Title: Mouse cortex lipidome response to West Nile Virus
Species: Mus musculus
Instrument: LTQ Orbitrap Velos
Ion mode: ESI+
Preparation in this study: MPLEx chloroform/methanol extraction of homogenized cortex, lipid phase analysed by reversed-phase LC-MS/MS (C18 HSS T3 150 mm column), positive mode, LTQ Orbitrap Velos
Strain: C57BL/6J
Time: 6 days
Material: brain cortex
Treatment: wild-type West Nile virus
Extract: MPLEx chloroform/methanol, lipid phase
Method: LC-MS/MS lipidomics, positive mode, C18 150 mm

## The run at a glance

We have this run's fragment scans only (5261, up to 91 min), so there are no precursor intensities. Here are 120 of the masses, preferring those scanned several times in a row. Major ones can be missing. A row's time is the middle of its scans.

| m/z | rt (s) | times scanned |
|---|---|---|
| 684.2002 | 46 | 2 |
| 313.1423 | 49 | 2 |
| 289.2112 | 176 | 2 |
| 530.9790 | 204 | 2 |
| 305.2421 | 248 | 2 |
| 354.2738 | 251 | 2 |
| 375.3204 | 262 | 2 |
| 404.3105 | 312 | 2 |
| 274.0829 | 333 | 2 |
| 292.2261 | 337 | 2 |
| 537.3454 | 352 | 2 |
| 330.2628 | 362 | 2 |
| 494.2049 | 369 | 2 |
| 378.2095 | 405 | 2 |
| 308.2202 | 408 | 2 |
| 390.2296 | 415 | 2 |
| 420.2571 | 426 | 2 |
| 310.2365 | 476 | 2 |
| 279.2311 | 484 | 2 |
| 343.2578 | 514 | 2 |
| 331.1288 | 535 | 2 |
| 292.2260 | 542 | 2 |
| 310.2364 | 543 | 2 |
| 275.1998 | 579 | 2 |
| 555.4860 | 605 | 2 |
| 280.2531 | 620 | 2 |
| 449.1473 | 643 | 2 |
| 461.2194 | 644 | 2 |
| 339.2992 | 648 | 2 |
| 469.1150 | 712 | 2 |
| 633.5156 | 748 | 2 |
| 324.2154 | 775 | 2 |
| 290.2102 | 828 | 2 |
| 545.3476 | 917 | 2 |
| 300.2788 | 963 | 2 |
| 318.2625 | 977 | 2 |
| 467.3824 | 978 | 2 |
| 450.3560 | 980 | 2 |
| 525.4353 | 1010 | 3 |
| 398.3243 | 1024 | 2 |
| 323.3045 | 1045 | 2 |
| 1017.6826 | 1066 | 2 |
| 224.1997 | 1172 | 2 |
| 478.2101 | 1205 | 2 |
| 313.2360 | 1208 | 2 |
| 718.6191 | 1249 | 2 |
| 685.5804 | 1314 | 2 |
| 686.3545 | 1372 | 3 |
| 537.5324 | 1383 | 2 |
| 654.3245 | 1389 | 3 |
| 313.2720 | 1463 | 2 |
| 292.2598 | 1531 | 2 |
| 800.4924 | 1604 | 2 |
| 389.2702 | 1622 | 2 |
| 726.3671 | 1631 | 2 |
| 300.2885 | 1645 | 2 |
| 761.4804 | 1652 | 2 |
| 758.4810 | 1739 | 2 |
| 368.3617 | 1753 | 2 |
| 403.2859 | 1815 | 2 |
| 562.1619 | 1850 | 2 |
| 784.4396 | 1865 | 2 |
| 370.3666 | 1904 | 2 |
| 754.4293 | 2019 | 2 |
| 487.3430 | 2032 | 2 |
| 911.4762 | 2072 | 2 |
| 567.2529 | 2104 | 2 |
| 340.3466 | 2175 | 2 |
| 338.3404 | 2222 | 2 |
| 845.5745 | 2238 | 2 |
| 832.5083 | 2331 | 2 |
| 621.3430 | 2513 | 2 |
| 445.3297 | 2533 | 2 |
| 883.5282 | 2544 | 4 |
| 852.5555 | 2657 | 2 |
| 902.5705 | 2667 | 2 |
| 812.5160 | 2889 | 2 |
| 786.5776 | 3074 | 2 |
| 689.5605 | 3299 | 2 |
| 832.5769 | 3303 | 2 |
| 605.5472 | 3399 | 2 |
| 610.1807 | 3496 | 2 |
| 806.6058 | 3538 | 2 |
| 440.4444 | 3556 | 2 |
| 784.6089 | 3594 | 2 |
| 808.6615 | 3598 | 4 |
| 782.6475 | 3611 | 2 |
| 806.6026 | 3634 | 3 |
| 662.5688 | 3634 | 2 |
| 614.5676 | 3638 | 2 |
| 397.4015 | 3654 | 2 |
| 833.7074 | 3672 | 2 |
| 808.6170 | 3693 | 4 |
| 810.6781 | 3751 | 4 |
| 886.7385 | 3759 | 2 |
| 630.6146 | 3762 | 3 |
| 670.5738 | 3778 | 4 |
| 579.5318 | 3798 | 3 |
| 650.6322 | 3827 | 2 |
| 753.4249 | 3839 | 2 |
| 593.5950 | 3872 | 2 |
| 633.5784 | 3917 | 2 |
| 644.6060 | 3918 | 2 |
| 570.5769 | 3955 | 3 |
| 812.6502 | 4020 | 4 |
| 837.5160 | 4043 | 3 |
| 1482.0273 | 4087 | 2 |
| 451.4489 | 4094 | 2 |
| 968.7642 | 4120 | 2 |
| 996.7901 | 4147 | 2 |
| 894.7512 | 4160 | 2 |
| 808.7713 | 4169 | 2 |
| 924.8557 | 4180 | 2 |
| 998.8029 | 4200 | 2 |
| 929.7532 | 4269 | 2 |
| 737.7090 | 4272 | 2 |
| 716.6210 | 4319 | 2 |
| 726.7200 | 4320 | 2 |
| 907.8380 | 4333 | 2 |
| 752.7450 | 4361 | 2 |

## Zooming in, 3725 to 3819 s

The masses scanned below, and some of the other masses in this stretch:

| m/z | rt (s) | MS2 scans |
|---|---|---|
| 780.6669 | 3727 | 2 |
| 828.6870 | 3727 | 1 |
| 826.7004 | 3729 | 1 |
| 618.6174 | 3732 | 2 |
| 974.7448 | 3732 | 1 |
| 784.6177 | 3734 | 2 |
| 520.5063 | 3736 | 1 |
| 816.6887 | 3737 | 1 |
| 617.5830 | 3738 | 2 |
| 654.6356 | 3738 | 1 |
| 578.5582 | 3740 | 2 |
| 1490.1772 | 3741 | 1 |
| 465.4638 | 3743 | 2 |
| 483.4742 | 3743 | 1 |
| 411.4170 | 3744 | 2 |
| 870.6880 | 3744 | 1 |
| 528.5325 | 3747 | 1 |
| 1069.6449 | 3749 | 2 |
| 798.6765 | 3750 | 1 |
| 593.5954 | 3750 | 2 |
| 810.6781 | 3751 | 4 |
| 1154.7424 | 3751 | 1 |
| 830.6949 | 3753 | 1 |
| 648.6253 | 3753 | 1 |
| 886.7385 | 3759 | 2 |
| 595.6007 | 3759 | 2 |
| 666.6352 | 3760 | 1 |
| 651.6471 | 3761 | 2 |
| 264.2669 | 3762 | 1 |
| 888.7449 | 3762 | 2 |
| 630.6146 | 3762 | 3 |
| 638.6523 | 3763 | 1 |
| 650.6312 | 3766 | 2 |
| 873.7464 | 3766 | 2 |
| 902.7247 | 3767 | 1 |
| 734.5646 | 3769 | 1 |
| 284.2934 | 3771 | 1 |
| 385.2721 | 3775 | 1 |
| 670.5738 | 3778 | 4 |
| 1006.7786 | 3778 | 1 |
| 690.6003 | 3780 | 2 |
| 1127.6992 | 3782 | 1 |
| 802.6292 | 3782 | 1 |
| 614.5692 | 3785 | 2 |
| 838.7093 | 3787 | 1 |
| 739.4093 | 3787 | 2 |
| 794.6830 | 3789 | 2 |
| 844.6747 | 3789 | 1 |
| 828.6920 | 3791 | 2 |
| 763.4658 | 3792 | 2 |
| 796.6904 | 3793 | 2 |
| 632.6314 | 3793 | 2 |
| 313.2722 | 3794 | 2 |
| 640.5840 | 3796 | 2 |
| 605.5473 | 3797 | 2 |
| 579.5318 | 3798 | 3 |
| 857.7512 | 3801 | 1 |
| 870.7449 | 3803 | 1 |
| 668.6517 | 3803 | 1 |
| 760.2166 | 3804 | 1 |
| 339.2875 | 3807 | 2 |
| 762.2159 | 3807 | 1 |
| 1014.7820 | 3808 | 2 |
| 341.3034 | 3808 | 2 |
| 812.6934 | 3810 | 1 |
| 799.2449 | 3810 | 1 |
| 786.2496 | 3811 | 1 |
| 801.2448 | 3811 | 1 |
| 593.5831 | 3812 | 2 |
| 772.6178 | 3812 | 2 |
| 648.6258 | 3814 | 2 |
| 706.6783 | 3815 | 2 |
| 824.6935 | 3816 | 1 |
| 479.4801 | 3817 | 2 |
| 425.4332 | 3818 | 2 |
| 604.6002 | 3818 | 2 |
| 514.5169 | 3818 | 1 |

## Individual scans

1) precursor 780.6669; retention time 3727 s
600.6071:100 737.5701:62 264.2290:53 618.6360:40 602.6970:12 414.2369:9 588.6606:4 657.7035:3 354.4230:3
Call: Ion formula C47H90NO7+; adduct and structure open. A better scan would help confirm this.

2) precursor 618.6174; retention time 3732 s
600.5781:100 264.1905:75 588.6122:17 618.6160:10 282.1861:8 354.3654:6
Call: Ion formula C41H80NO2+; adduct and structure open. A better scan would help confirm this.

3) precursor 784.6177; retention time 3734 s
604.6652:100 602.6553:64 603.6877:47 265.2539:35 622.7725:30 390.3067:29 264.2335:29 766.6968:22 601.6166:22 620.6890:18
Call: Ion formula probably C45H87NO7P+. Some main peaks are unassigned, so the spectrum may be mixed.

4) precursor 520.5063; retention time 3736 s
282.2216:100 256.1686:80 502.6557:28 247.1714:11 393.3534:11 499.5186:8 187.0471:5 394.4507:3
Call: Ion formula probably C34H66NO2+.

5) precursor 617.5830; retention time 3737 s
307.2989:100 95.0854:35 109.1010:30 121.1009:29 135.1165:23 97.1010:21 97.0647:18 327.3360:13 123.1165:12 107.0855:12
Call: Candidate ion formulas, none certain: C41H77O3+ 0.90. If right, neutral C41H76O3, [M+H]+. If C41H77O3+: fragment formulas: 307.2989 C21H39O+, 135.1165 C10H15+, 123.1165 C9H15+, 121.1009 C9H13+, 109.1010 C8H13+, 107.0855 C8H11+, 97.1010 C7H13+, 97.0647 C6H9O+, 95.0854 C7H11+.

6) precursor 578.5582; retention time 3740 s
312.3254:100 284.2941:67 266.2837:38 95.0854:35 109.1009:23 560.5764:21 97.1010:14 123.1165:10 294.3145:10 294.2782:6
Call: Small ions: 123.1165 C9H15+, 109.1009 C8H13+, 97.1010 C7H13+, 95.0854 C7H11+. Candidate ion formulas, none certain: C36H72N3O2+ 0.08.

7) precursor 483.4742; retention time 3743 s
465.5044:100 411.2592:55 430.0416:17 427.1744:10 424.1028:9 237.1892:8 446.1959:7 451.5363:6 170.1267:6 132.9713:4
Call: Ion formula probably C31H63O3+. A better scan would help confirm this.

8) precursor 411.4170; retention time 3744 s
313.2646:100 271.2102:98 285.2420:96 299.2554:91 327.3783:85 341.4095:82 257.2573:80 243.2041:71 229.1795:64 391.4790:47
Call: Ion formula probably C27H55O2+. A better scan would help confirm this. Some main peaks are unassigned, so the spectrum may be mixed.

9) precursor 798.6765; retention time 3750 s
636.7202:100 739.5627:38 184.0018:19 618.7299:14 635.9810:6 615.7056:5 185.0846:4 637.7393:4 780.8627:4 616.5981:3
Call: Ion formula probably C47H92NO8+. A better scan would help confirm this.

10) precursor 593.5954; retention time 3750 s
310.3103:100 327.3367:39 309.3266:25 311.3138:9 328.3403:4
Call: Likely CCCCCCCCCCCCCCCCCC(=O)NCCNC(=O)CCCCCCCCCCCCCCCCC or a close isomer (C38H76N2O2, [M+H]+). Likely class: Fatty Acyls.
Fragment ions:
  327.3367 = C20H43N2O+
  310.3103 = C20H40NO+
  309.3266 = C20H41N2+

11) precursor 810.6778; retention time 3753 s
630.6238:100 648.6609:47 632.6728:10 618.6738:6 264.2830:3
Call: Ion formula probably C48H92NO8+.

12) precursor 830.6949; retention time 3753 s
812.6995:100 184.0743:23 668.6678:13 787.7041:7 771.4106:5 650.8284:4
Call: Ion formula probably C48H97NO7P+. Some main peaks are unassigned, so the spectrum may be mixed.

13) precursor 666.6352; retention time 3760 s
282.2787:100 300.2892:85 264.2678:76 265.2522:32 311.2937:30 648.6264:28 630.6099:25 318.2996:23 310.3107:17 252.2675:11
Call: C42H83NO4, [M+H]+: Cer 42:1;O3 or an isomer (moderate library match). Sum composition; the individual chains are not resolved.
Fragment ions:
  648.6264 = C42H82NO3+ (loss of H2O)
  318.2996 = C18H40NO3+
  300.2892 = C18H38NO2+
  282.2787 = C18H36NO+
  265.2522 = C18H33O+
  264.2678 = C18H34N+
  252.2675 = C17H34N+

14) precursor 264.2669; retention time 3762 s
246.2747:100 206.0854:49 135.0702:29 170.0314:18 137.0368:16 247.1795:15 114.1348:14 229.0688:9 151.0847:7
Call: Ion formula probably C18H34N+. A better scan would help confirm this.

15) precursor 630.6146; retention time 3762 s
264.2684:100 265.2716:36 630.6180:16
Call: Comes out with scan 13, and the two masses fit one molecule, C42H83NO4, as [M+H]+ there and [M+H-2H2O]+ here. The ion is then C42H80NO2+.
Fragment ions:
  630.6180 = precursor
  264.2684 = C18H34N+

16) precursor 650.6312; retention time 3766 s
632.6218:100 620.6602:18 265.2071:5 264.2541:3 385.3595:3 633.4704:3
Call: Ion formula probably C42H82NO3+. The selected precursor is its M+2 isotope peak.

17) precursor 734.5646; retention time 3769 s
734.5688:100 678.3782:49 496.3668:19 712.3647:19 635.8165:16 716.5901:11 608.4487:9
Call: Ion formula probably C40H81NO8P+. A better scan would help confirm this.

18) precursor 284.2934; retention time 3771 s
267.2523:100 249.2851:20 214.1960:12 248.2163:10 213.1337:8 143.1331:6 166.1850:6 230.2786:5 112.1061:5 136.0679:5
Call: Ion formula probably C18H38NO+.

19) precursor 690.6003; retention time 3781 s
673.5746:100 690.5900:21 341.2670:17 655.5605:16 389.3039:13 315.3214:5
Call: Likely formula C43H76O5 ([M+NH4]+, ion C43H80NO5+). Likely class: Glycerolipids.
Fragment ions:
  673.5746 = C43H77O5+ (loss of NH3)
  389.3039 = C25H41O3+
  341.2670 = C20H37O4+

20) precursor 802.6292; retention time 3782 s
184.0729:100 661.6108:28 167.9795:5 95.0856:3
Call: Ion formula C45H89NO8P+; adduct and structure open. Likely class: Glycerophospholipids.
Fragment ions:
  661.6108 = C43H81O4+
  184.0729 = C5H15NO4P+

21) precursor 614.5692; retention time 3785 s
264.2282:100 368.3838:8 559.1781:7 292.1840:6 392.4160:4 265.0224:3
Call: Ion formula probably C37H76NO5+. A better scan would help confirm this. Some main peaks are unassigned, so the spectrum may be mixed.

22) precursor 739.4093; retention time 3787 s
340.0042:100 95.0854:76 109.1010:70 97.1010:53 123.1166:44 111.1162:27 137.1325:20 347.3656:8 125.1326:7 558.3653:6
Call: Small ions: 137.1325 C10H17+, 125.1326 C9H17+, 123.1166 C9H15+, 111.1162 C8H15+, 109.1010 C8H13+, 97.1010 C7H13+, 95.0854 C7H11+.

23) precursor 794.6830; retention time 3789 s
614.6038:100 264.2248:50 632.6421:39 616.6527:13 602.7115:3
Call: A weak lead: HexCer 42:1;O2, C48H93NO8, [M+H-H2O]+.
Fragment ions:
  614.6038 = C38H80NO4+

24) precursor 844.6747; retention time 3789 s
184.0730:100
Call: Likely formula C48H94NO8P ([M+H]+, ion C48H95NO8P+).
Fragment ions:
  184.0730 = C5H15NO4P+

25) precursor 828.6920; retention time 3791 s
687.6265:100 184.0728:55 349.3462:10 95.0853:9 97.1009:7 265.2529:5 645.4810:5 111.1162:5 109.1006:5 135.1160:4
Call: Small ions: 97.1009 C7H13+, 95.0853 C7H11+.

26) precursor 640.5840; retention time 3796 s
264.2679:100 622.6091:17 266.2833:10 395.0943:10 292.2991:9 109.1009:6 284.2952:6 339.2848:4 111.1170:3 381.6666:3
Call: A weak lead: Cer 39:1;O4, C39H77NO5, [M+H]+.
Fragment ions:
  292.2991 = C20H38N+
  284.2952 = C18H38NO+
  266.2833 = C18H36N+
  264.2679 = C18H34N+
  109.1009 = C8H13+

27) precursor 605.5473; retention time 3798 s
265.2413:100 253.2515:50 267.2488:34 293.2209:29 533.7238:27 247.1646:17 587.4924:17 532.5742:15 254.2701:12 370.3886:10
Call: Ion formula C39H73O4+; adduct and structure open. A better scan would help confirm this.

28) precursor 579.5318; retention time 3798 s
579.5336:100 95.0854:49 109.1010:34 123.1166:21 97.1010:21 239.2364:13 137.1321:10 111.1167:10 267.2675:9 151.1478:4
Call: Ion formula probably C37H71O4+.
Fragment ions:
  579.5336 = precursor
  267.2675 = C18H35O+
  239.2364 = C16H31O+
  151.1478 = C11H19+
  137.1321 = C10H17+
  123.1166 = C9H15+
  111.1167 = C8H15+
  109.1010 = C8H13+
  97.1010 = C7H13+
  95.0854 = C7H11+

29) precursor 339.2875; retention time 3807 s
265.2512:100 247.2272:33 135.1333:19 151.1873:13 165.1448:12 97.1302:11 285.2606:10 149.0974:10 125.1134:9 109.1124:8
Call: Likely formula C21H38O3 ([M+H]+, ion C21H39O3+).
Ranked candidates for C21H38O3 [M+H]+:
  0.46 Glycidyl oleate, CCCCCCCCC=CCCCCCCCC(=O)OCC1CO1
  0.03 1-[[(2R)-oxiran-2-yl]methoxy]octadec-4-en-6-one, CCCCCCCCCCCCC(=O)C=CCCCOCC1CO1
  0.51 something else
Fragment ions:
  265.2512 = C18H33O+ (loss of C3H6O2)
  247.2272 = C14H31O3+ (loss of C7H8)

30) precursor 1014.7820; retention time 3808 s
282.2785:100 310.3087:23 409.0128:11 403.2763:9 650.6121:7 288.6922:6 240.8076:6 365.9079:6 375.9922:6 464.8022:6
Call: Ion formula probably C61H109NO8P+.
Ranked candidates for C61H108NO8P [M+H]+:
  0.08 CCC=CCC=CCC=CCC=CCC=CCC=CCCCCC(=O)OC(COC=CCCCCCCCCCCCCCC)COP(=O)(O)OCCNC(=O)CCCCCCCCCCCCCCC
  0.07 CCC=CCC=CCC=CCC=CCC=CCC=CCCCCCCC(=O)OC(COC=CCCCCCCCCCCCC)COP(=O)(O)OCCNC(=O)CCCCCCCCCCCCCCC
  0.07 CCC=CCC=CCC=CCC=CCC=CCCCCCC(=O)OC(COC=CCCCCCCCCC=CCCCCCC)COP(=O)(O)OCCNC(=O)CCCCCCCCCCCCCCC
  0.06 CCC=CCC=CCC=CCC=CCC=CCCCCCC(=O)OC(COC=CCCCCCCCCCCC=CCCCC)COP(=O)(O)OCCNC(=O)CCCCCCCCCCCCCCC
  0.05 CCC=CCC=CCC=CCC=CCC=CCCCCCC(=O)OC(COC=CCCCCCCC=CCCCCCCCC)COP(=O)(O)OCCNC(=O)CCCCCCCCCCCCCCC
  0.67 something else
Fragment ions:
  310.3087 = C20H40NO+
  282.2785 = C18H36NO+

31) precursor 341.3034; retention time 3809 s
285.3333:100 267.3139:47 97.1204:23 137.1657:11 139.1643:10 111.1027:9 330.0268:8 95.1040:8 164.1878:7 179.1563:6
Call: Ion formula C21H41O3+; adduct and structure open. A better scan would help confirm this. Some main peaks are unassigned, so the spectrum may be mixed.

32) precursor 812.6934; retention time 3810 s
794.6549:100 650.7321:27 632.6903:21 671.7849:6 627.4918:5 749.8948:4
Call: Ion formula probably C48H94NO8+. A better scan would help confirm this. Some main peaks are unassigned, so the spectrum may be mixed.

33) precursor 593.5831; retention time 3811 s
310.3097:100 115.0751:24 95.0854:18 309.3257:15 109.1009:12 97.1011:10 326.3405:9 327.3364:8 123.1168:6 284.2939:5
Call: Small ions: 123.1168 C9H15+, 115.0751 C6H11O2+, 109.1009 C8H13+, 97.1011 C7H13+, 95.0854 C7H11+.

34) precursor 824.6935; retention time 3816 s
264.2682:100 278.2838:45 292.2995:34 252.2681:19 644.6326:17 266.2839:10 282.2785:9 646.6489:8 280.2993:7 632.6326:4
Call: Fragments are those of a hexosylceramide. Mass fits HexCer 43:2;O2, C49H93NO8, as [M+H]+.
Fragment ions:
  646.6489 = C43H84NO2+
  644.6326 = C43H82NO2+
  632.6326 = C42H82NO2+
  292.2995 = C20H38N+
  282.2785 = C18H36NO+
  280.2993 = C19H38N+
  278.2838 = C19H36N+
  266.2839 = C18H36N+
  264.2682 = C18H34N+
  252.2681 = C17H34N+

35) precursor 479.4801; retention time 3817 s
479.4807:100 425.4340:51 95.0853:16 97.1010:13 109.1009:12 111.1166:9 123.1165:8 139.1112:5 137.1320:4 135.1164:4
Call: Ion formula probably C32H63O2+.
Fragment ions:
  479.4807 = precursor
  425.4340 = C28H57O2+ (loss of C4H6)
  139.1112 = C9H15O+
  137.1320 = C10H17+
  135.1164 = C10H15+
  123.1165 = C9H15+
  111.1166 = C8H15+
  109.1009 = C8H13+
  97.1010 = C7H13+
  95.0853 = C7H11+

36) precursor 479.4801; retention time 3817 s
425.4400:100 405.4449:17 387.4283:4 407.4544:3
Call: Ion formula probably C32H63O2+. A better scan would help confirm this. Some main peaks are unassigned, so the spectrum may be mixed.

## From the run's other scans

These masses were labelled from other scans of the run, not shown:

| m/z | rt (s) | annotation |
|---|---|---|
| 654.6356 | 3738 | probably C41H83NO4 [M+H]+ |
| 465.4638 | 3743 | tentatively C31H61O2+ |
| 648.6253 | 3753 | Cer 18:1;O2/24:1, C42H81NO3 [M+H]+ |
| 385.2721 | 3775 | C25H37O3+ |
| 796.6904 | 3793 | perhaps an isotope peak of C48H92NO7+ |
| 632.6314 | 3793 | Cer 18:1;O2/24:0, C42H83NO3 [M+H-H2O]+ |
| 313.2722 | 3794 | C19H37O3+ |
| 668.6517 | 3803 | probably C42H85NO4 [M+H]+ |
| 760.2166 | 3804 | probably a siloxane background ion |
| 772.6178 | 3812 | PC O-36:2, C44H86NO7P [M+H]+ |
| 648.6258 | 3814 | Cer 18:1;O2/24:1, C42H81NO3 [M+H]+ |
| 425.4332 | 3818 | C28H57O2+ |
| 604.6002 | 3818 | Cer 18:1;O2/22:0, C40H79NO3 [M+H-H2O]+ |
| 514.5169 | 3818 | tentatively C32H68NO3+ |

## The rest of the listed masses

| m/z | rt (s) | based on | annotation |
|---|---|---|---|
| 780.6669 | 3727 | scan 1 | probably C47H90NO7+ |
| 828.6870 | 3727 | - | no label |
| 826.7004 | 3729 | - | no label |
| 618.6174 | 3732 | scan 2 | probably C41H80NO2+ |
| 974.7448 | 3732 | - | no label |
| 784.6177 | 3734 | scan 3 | tentatively C45H87NO7P+ (the spectrum may be mixed) |
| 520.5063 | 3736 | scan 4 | tentatively C34H66NO2+ |
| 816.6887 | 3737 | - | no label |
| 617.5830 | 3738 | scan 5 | no label |
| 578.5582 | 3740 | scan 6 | no label |
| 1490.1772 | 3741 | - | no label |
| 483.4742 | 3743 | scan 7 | tentatively C31H63O3+ |
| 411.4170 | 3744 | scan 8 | tentatively C27H55O2+ (the spectrum may be mixed) |
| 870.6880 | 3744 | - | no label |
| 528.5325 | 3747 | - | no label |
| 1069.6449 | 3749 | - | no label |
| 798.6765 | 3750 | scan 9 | tentatively C47H92NO8+ |
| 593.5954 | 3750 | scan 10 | likely CCCCCCCCCCCCCCCCCC(=O)NCCNC(=O)CCCCCCCCCCCCCCCCC or an isomer, C38H76N2O2 [M+H]+, usually a lab contaminant |
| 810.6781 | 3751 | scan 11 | tentatively C48H92NO8+ |
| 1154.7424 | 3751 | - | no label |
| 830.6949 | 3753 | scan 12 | tentatively C48H97NO7P+ (the spectrum may be mixed) |
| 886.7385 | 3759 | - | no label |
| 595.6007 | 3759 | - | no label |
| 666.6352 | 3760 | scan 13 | tentatively Cer 42:1;O3 or an isomer, C42H83NO4 [M+H]+ |
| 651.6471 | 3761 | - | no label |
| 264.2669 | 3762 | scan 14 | tentatively C18H34N+ |
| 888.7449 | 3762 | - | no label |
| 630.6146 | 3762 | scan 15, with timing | probably [M+H-2H2O]+ of the molecule that gives 666.6352 (tentatively Cer 42:1;O3 or an isomer) |
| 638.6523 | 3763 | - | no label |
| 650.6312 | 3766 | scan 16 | perhaps an isotope peak of C42H82NO3+ |
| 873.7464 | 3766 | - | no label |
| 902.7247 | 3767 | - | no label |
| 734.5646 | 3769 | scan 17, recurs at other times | tentatively C40H81NO8P+ (perhaps background, or a peak's tail) |
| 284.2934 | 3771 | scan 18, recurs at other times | tentatively C18H38NO+ (perhaps background, or a peak's tail) |
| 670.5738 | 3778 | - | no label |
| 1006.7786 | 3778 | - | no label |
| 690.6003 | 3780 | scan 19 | probably C43H76O5 [M+NH4]+ |
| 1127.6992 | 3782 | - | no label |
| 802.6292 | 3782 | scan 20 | C45H89NO8P+ |
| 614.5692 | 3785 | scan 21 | tentatively C37H76NO5+ (the spectrum may be mixed) |
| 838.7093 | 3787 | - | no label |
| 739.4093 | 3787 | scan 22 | no label |
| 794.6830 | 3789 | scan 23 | tentatively HexCer 42:1;O2, C48H93NO8 [M+H-H2O]+ |
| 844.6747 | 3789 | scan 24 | probably C48H94NO8P [M+H]+ |
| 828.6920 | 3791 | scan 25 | no label |
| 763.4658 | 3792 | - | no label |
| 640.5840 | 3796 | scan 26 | tentatively Cer 39:1;O4, C39H77NO5 [M+H]+ |
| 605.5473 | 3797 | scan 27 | probably C39H73O4+ |
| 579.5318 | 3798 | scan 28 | tentatively C37H71O4+ |
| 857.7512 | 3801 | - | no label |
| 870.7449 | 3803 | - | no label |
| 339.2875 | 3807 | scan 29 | probably C21H38O3 [M+H]+ |
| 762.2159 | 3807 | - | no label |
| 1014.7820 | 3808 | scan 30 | tentatively C61H109NO8P+ |
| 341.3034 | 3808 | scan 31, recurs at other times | probably C21H41O3+ (the spectrum may be mixed) (perhaps background, or a peak's tail) |
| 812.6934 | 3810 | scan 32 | tentatively C48H94NO8+ (the spectrum may be mixed) |
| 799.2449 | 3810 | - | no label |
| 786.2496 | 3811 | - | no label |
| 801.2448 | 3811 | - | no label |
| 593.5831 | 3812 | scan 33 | no label |
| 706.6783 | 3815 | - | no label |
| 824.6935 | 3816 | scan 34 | HexCer 43:2;O2, C49H93NO8 [M+H]+ |
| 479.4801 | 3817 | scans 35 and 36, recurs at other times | tentatively C32H63O2+ (perhaps background, or a peak's tail) |

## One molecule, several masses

- At 3760 s, 2 masses probably come from one molecule, tentatively Cer 42:1;O3 or an isomer (C42H83NO4): 666.6352 [M+H]+ and 630.6146 [M+H-2H2O]+.